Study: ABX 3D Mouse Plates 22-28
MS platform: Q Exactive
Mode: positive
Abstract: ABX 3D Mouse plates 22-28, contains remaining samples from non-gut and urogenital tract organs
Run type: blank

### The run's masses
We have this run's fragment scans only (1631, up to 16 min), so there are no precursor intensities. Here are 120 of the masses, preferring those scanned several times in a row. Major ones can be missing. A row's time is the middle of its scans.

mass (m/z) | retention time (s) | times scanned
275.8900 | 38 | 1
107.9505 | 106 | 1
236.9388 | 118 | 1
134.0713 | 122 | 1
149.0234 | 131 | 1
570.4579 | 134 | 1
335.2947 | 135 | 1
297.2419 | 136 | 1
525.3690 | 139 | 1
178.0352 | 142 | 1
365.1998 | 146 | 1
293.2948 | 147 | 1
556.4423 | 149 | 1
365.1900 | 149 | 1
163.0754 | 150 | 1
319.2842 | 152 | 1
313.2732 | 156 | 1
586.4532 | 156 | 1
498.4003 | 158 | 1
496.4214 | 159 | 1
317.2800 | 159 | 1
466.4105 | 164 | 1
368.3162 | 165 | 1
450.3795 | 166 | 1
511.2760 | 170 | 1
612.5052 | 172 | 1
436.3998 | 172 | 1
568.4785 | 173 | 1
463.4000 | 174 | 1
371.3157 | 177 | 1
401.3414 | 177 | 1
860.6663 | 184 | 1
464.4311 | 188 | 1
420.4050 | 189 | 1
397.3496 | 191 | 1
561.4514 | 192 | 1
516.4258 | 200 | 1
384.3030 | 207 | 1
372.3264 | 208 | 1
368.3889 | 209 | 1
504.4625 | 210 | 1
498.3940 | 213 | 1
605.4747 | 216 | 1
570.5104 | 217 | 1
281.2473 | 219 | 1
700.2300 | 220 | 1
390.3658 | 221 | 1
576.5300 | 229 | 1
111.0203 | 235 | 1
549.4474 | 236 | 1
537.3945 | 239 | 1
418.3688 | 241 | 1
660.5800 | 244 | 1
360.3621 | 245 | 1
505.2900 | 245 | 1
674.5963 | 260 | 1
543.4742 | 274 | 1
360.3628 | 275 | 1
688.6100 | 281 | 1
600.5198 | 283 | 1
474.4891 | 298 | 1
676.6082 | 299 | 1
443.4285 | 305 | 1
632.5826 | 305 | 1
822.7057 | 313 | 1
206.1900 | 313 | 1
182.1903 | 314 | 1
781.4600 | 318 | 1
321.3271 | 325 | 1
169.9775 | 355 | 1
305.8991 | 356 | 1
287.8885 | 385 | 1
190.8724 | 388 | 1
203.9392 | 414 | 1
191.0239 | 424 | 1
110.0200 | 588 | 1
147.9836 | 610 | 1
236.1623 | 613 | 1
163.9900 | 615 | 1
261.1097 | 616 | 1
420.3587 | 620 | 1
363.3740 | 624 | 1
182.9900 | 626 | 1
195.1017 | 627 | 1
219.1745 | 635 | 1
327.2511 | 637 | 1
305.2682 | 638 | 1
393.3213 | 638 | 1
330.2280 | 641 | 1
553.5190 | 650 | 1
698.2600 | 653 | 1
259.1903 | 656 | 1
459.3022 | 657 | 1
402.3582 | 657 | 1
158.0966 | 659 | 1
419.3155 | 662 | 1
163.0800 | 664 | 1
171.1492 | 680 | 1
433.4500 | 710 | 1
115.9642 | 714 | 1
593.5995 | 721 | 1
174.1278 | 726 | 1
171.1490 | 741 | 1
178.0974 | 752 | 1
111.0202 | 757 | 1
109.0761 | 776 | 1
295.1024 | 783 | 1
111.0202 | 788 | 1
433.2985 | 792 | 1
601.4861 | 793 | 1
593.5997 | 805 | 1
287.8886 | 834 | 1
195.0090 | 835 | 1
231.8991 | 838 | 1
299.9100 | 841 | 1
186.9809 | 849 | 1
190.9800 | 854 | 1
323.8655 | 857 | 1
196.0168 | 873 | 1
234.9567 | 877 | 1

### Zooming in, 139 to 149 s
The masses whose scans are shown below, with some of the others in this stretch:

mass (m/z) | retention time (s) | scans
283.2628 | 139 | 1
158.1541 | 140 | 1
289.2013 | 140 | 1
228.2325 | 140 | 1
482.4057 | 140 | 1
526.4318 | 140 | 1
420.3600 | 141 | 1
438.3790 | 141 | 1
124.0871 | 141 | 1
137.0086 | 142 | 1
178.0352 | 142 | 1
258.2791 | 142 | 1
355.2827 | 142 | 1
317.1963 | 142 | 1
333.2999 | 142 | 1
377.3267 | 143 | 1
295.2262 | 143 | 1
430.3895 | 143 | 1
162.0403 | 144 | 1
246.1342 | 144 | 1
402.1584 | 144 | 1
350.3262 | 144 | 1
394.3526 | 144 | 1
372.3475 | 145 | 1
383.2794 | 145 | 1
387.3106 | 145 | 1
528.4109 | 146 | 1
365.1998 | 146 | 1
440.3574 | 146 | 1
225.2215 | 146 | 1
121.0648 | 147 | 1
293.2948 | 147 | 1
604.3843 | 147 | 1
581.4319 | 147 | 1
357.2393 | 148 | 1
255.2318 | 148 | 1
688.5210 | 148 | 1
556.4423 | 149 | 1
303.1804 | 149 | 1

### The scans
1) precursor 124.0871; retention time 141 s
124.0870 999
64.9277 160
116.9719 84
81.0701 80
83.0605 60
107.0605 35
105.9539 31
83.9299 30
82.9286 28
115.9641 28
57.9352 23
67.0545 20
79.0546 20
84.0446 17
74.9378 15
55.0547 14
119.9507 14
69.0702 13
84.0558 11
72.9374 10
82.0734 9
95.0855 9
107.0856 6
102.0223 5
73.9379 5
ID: Ion formula C6H10N3+; adduct and structure open.

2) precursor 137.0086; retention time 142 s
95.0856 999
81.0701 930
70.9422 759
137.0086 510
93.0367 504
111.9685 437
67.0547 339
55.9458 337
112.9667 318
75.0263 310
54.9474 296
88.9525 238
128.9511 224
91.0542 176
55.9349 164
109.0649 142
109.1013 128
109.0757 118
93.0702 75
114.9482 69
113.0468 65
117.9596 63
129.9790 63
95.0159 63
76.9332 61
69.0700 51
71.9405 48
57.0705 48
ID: No annotation.

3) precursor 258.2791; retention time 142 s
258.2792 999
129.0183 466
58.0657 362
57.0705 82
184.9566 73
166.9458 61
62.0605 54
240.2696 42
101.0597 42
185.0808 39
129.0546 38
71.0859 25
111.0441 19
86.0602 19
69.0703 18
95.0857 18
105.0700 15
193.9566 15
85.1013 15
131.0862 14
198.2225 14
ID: Best ion formula, uncertain: C16H36NO+.

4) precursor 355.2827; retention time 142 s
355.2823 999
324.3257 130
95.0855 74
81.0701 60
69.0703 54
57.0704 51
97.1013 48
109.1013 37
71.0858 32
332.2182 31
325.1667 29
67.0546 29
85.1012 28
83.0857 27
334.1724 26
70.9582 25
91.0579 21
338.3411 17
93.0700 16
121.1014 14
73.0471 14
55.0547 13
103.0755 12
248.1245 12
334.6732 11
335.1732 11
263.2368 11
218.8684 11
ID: Ion formula C19H40NaO4+; adduct and structure open. Likely class: Organooxygen compounds. Another ion of the same compound would help confirm this.
Peak formulas, by exact mass: 55.0547 C4H7+; 57.0704 C4H9+; 67.0546 C5H7+; 69.0703 C5H9+; 71.0858 C5H11+; 81.0701 C6H9+; 83.0857 C6H11+; 85.1012 C6H13+; 93.0700 C7H9+; 95.0855 C7H11+; 97.1013 C7H13+; 103.0755 C5H11O2+; 109.1013 C8H13+; 121.1014 C9H13+; 263.2368 C18H31O+; 355.2823 precursor

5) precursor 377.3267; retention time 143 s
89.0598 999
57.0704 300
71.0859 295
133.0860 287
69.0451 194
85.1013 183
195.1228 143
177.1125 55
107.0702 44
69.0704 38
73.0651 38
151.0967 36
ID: [M+H]+ of C21H44O5; a weak lead is 2-[2-[2-(2-tridecoxyethoxy)ethoxy]ethoxy]ethanol, CCCCCCCCCCCCCOCCOCCOCCOCCO or something close to it. Likely class: Organooxygen compounds.
Peak formulas, by exact mass: 57.0704 C4H9+; 71.0859 C5H11+; 85.1013 C6H13+; 107.0702 C4H11O3+; 195.1228 C8H19O5+ loss of C13H26
Possible structures for C21H44O5 [M+H]+ (probability): 2-[2-[2-(2-tridecoxyethoxy)ethoxy]ethoxy]ethanol, CCCCCCCCCCCCCOCCOCCOCCOCCO (0.35); none of these (0.65)

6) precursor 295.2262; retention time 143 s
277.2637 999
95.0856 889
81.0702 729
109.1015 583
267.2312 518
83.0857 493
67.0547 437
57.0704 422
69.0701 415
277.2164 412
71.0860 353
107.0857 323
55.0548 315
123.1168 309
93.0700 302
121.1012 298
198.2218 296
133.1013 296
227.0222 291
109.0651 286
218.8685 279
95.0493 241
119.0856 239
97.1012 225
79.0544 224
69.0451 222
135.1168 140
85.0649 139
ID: Ion formula C18H31O3+; adduct and structure open.
Peak formulas, by exact mass: 55.0548 C4H7+; 57.0704 C4H9+; 67.0547 C5H7+; 69.0701 C5H9+; 71.0860 C5H11+; 79.0544 C6H7+; 81.0702 C6H9+; 83.0857 C6H11+; 85.0649 C5H9O+; 93.0700 C7H9+; 95.0493 C6H7O+; 95.0856 C7H11+; 97.1012 C7H13+ loss of C11H18O3; 107.0857 C8H11+ loss of C10H20O3; 109.0651 C7H9O+ loss of C11H22O2; 109.1015 C8H13+ loss of C10H18O3; 119.0856 C9H11+ loss of C9H20O3; 121.1012 C9H13+ loss of C9H18O3; 123.1168 C9H15+ loss of C9H16O3; 133.1013 C10H13+ loss of C8H18O3; 135.1168 C10H15+ loss of C8H16O3; 267.2312 C17H31O2+ loss of CO; 277.2164 C18H29O2+ loss of H2O

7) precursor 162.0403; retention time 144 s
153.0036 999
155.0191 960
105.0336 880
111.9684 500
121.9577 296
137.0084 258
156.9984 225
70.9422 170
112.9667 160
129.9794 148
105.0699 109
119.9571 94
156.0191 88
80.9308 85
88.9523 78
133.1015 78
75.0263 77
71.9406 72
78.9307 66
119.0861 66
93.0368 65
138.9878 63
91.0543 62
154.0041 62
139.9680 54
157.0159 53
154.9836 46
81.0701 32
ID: Not annotated.

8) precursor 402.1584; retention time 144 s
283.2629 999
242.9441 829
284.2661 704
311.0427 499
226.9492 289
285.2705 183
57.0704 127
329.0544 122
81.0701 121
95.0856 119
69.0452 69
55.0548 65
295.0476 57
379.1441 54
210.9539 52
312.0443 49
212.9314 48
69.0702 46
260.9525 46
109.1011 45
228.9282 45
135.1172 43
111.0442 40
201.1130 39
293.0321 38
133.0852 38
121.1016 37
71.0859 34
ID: Small ions: 95.0856 C7H11+, 81.0701 C6H9+, 69.0452 C3H5N2+, 57.0704 C4H9+, 55.0548 C4H7+.

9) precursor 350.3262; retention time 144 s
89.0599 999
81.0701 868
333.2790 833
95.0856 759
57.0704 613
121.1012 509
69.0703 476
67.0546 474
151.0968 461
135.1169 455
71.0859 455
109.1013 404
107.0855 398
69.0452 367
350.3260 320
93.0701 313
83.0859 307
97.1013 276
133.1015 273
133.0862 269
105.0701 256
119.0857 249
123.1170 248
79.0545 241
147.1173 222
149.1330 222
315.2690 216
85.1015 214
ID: [M+NH4]+ of C19H40O4; a weak lead is 2-[2-(2-tridecoxyethoxy)ethoxy]ethanol, CCCCCCCCCCCCCOCCOCCOCCO or something close to it.
Peak formulas, by exact mass: 57.0704 C4H9+; 67.0546 C5H7+; 69.0703 C5H9+; 71.0859 C5H11+; 79.0545 C6H7+; 81.0701 C6H9+; 83.0859 C6H11+; 85.1015 C6H13+; 93.0701 C7H9+; 95.0856 C7H11+; 97.1013 C7H13+; 105.0701 C8H9+; 107.0855 C8H11+; 109.1013 C8H13+; 119.0857 C9H11+; 121.1012 C9H13+; 123.1170 C9H15+; 133.1015 C10H13+; 135.1169 C10H15+; 147.1173 C11H15+; 149.1330 C11H17+; 151.0968 C6H15O4+ loss of C13H29N; 350.3260 precursor
Possible structures for C19H40O4 [M+NH4]+ (probability): 2-[2-(2-tridecoxyethoxy)ethoxy]ethanol, CCCCCCCCCCCCCOCCOCCOCCO (0.31); 2-[2-(2-tridecan-2-yloxyethoxy)ethoxy]ethanol, CCCCCCCCCCCC(C)OCCOCCOCCO (0.05); none of these (0.64)

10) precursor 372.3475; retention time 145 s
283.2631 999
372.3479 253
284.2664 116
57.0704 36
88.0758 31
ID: [M]+ of C22H46NO3; probably 2-hexadecanoyloxyethyl-(2-hydroxyethyl)-dimethylazanium, CCCCCCCCCCCCCCCC(=O)OCC[N+](C)(C)CCO or a near isomer.
Peak formulas, by exact mass: 283.2631 C18H35O2+ loss of C4H11NO; 372.3479 precursor

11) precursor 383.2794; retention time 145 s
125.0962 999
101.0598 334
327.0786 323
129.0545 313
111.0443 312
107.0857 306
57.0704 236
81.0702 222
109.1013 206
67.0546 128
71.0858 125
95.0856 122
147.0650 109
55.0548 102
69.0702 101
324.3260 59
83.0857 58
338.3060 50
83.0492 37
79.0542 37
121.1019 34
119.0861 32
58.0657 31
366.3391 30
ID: C22H39O5+; most likely C22H38O5 as [M+H]+. No structure assigned.
Peak formulas, by exact mass: 55.0548 C4H7+; 57.0704 C4H9+; 67.0546 C5H7+; 69.0702 C5H9+; 71.0858 C5H11+; 81.0702 C6H9+; 83.0857 C6H11+; 95.0856 C7H11+; 101.0598 C5H9O2+; 107.0857 C8H11+; 109.1013 C8H13+; 111.0443 C6H7O2+; 125.0962 C8H13O+; 129.0545 C6H9O3+; 147.0650 C6H11O4+

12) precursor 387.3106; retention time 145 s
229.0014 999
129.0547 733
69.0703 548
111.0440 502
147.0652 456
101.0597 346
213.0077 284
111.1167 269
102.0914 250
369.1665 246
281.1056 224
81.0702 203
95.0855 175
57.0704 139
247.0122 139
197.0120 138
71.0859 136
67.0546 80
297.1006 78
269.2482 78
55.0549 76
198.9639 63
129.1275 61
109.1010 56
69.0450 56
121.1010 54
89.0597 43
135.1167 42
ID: C22H43O5+; most likely C22H42O5 as [M+H]+. No structure assigned.
Peak formulas, by exact mass: 55.0549 C4H7+; 57.0704 C4H9+; 67.0546 C5H7+; 69.0703 C5H9+; 71.0859 C5H11+; 81.0702 C6H9+; 95.0855 C7H11+; 101.0597 C5H9O2+; 109.1010 C8H13+; 111.0440 C6H7O2+; 111.1167 C8H15+; 121.1010 C9H13+; 129.0547 C6H9O3+; 129.1275 C8H17O+; 135.1167 C10H15+; 147.0652 C6H11O4+; 269.2482 C17H33O2+ loss of C5H10O3

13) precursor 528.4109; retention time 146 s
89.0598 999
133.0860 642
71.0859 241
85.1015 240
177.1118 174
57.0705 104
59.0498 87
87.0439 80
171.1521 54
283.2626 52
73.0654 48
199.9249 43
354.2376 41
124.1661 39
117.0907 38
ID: [M+NH4]+ of C26H54O9; a weak lead is CCCCCCCCCCOCCOCCOCCOCCOCCOCCOCCOCCO or something close to it. Likely class: Organooxygen compounds.
Peak formulas, by exact mass: 57.0705 C4H9+; 59.0498 C3H7O+; 71.0859 C5H11+; 73.0654 C4H9O+; 85.1015 C6H13+; 87.0439 C4H7O2+; 89.0598 C4H9O2+; 133.0860 C6H13O3+; 177.1118 C8H17O4+; 283.2626 C18H35O2+

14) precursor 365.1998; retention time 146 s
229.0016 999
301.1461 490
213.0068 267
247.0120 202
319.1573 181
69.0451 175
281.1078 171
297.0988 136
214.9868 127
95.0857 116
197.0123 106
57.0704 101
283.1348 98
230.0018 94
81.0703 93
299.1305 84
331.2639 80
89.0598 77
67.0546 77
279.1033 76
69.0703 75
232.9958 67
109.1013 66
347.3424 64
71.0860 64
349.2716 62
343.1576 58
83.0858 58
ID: Losses from the precursor: C2H6O to 319.1573. Small ions: 109.1013 C8H13+, 95.0857 C7H11+, 89.0598 C4H9O2+, 83.0858 C6H11+, 81.0703 C6H9+, 71.0860 C5H11+, 69.0703 C5H9+, 69.0451 C3H5N2+, 67.0546 C5H7+, 57.0704 C4H9+.

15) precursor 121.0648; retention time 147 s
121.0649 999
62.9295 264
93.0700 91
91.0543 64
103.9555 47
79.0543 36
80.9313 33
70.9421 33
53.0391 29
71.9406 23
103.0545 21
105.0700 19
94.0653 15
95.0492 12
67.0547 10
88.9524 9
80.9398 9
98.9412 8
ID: Best ion formula, uncertain: C8H9O+. The call may need more than this one scan.

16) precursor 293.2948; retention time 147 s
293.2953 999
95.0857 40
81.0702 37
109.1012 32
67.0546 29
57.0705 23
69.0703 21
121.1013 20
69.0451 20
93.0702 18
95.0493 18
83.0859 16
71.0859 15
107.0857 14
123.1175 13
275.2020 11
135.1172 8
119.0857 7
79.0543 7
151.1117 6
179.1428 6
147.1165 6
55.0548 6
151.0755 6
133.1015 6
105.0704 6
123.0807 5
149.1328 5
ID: Best ion formula, uncertain: C19H37N2+.
Peak formulas, by exact mass: 55.0548 C4H7+; 57.0705 C4H9+; 67.0546 C5H7+; 69.0451 C3H5N2+; 69.0703 C5H9+; 71.0859 C5H11+; 79.0543 C6H7+; 81.0702 C6H9+; 83.0859 C6H11+; 93.0702 C7H9+; 95.0857 C7H11+ loss of C12H26N2; 105.0704 C8H9+; 107.0857 C8H11+ loss of C11H26N2; 109.1012 C8H13+ loss of C11H24N2; 119.0857 C9H11+; 121.1013 C9H13+ loss of C10H24N2; 123.1175 C9H15+ loss of C10H22N2; 133.1015 C10H13+; 135.1172 C10H15+ loss of C9H22N2; 147.1165 C11H15+; 149.1328 C11H17+ loss of C8H20N2; 293.2953 precursor

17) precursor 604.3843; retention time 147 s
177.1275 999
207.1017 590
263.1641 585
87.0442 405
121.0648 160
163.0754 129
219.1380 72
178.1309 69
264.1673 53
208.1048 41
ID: [M+NH4]+ of C34H50O8: Cc1cc(CCC(=O)OCCOCCOCCOC(=O)CCc2cc(C)c(O)c(C(C)(C)C)c2)cc(C(C)(C)C)c1O, or an isomer much like it. Likely class: Benzene and substituted derivatives.
Peak formulas, by exact mass: 87.0442 C4H7O2+; 121.0648 C8H9O+; 163.0754 C10H11O2+; 177.1275 C12H17O+; 207.1017 C12H15O3+; 219.1380 C14H19O2+; 263.1641 C16H23O3+
Possible structures for C34H50O8 [M+NH4]+ (probability): Cc1cc(CCC(=O)OCCOCCOCCOC(=O)CCc2cc(C)c(O)c(C(C)(C)C)c2)cc(C(C)(C)C)c1O (0.43); none of these (0.57)

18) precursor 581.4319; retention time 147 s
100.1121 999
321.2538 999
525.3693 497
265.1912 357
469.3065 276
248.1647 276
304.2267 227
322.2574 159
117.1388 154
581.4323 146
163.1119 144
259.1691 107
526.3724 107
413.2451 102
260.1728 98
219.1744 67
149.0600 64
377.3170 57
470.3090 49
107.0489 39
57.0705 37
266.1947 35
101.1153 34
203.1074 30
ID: [M+H]+ of C36H56N2O4, probably CC(C)(C)c1cc(CCC(=O)NCCCCCCNC(=O)CCc2cc(C(C)(C)C)c(O)c(C(C)(C)C)c2)ccc1O. Likely class: Benzene and substituted derivatives.
Peak formulas, by exact mass: 100.1121 C6H14N+; 117.1388 C6H17N2+; 149.0600 C9H9O2+; 163.1119 C11H15O+; 219.1744 C15H23O+; 248.1647 C15H22NO2+; 259.1691 C17H23O2+; 265.1912 C15H25N2O2+; 304.2267 C19H30NO2+; 321.2538 C19H33N2O2+; 377.3170 C23H41N2O2+; 413.2451 C24H33N2O4+ loss of C12H24; 469.3065 C28H41N2O4+ loss of C8H16; 525.3693 C32H49N2O4+ loss of C4H8; 581.4323 precursor
Possible structures for C36H56N2O4 [M+H]+ (probability): CC(C)(C)c1cc(CCC(=O)NCCCCCCNC(=O)CCc2cc(C(C)(C)C)c(O)c(C(C)(C)C)c2)ccc1O (0.71); none of these (0.29)

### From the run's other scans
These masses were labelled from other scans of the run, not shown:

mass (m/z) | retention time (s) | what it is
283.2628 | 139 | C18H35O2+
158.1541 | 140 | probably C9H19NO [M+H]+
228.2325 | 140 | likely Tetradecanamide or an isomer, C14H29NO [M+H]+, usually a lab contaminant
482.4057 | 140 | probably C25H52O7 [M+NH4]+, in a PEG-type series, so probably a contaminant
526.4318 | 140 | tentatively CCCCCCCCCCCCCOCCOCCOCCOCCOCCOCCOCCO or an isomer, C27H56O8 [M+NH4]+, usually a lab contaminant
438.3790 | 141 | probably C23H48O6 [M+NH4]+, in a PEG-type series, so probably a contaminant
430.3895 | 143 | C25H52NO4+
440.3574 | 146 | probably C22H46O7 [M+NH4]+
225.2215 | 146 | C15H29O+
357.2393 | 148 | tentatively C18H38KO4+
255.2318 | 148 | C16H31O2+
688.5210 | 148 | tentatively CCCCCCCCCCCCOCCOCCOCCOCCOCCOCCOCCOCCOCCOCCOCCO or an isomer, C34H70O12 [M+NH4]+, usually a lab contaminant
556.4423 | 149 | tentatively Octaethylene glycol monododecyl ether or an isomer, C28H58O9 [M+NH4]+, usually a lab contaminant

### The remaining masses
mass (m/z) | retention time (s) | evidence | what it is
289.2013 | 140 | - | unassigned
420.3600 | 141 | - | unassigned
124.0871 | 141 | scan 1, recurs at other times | probably C6H10N3+ (perhaps background, or a peak's tail)
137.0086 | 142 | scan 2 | unassigned
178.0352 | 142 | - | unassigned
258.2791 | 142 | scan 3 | tentatively C16H36NO+
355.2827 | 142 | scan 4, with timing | probably [M+Na]+ of the molecule that gives 350.3262 (tentatively 2-[2-(2-tridecoxyethoxy)ethoxy]ethanol or an isomer), usually a lab contaminant
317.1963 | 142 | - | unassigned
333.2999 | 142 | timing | probably [M+H]+ of the molecule that gives 350.3262 (tentatively 2-[2-(2-tridecoxyethoxy)ethoxy]ethanol or an isomer), usually a lab contaminant
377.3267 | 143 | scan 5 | tentatively 2-[2-[2-(2-tridecoxyethoxy)ethoxy]ethoxy]ethanol or an isomer, C21H44O5 [M+H]+, usually a lab contaminant
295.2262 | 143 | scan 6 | C18H31O3+
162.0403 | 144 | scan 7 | unassigned
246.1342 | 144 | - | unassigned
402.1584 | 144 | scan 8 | unassigned
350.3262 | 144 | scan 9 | tentatively 2-[2-(2-tridecoxyethoxy)ethoxy]ethanol or an isomer, C19H40O4 [M+NH4]+, usually a lab contaminant
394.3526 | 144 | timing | probably [M+NH4]+ of the molecule that gives 377.3267 (C21H44O5), usually a lab contaminant
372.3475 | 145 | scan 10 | likely 2-hexadecanoyloxyethyl-(2-hydroxyethyl)-dimethylazanium or an isomer, C22H46NO3 [M]+
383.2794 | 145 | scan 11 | probably C22H38O5 [M+H]+
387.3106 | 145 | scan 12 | probably C22H42O5 [M+H]+
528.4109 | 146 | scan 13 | tentatively CCCCCCCCCCOCCOCCOCCOCCOCCOCCOCCOCCO or an isomer, C26H54O9 [M+NH4]+, usually a lab contaminant
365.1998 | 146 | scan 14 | unassigned
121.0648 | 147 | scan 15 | tentatively C8H9O+
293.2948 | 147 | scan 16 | tentatively C19H37N2+
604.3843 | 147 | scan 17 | Cc1cc(CCC(=O)OCCOCCOCCOC(=O)CCc2cc(C)c(O)c(C(C)(C)C)c2)cc(C(C)(C)C)c1O or an isomer, C34H50O8 [M+NH4]+, usually a lab contaminant
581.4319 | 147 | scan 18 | likely CC(C)(C)c1cc(CCC(=O)NCCCCCCNC(=O)CCc2cc(C(C)(C)C)c(O)c(C(C)(C)C)c2)ccc1O, C36H56N2O4 [M+H]+, usually a lab contaminant
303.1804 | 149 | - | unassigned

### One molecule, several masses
- At 143 s, 2 masses probably come from one molecule, tentatively 2-[2-[2-(2-tridecoxyethoxy)ethoxy]ethoxy]ethanol or an isomer (C21H44O5), usually a lab contaminant: 377.3267 [M+H]+ and 394.3526 [M+NH4]+.
- At 144 s, 3 masses probably come from one molecule, tentatively 2-[2-(2-tridecoxyethoxy)ethoxy]ethanol or an isomer (C19H40O4), usually a lab contaminant: 350.3262 [M+NH4]+, 333.2999 [M+H]+ and 355.2827 [M+Na]+.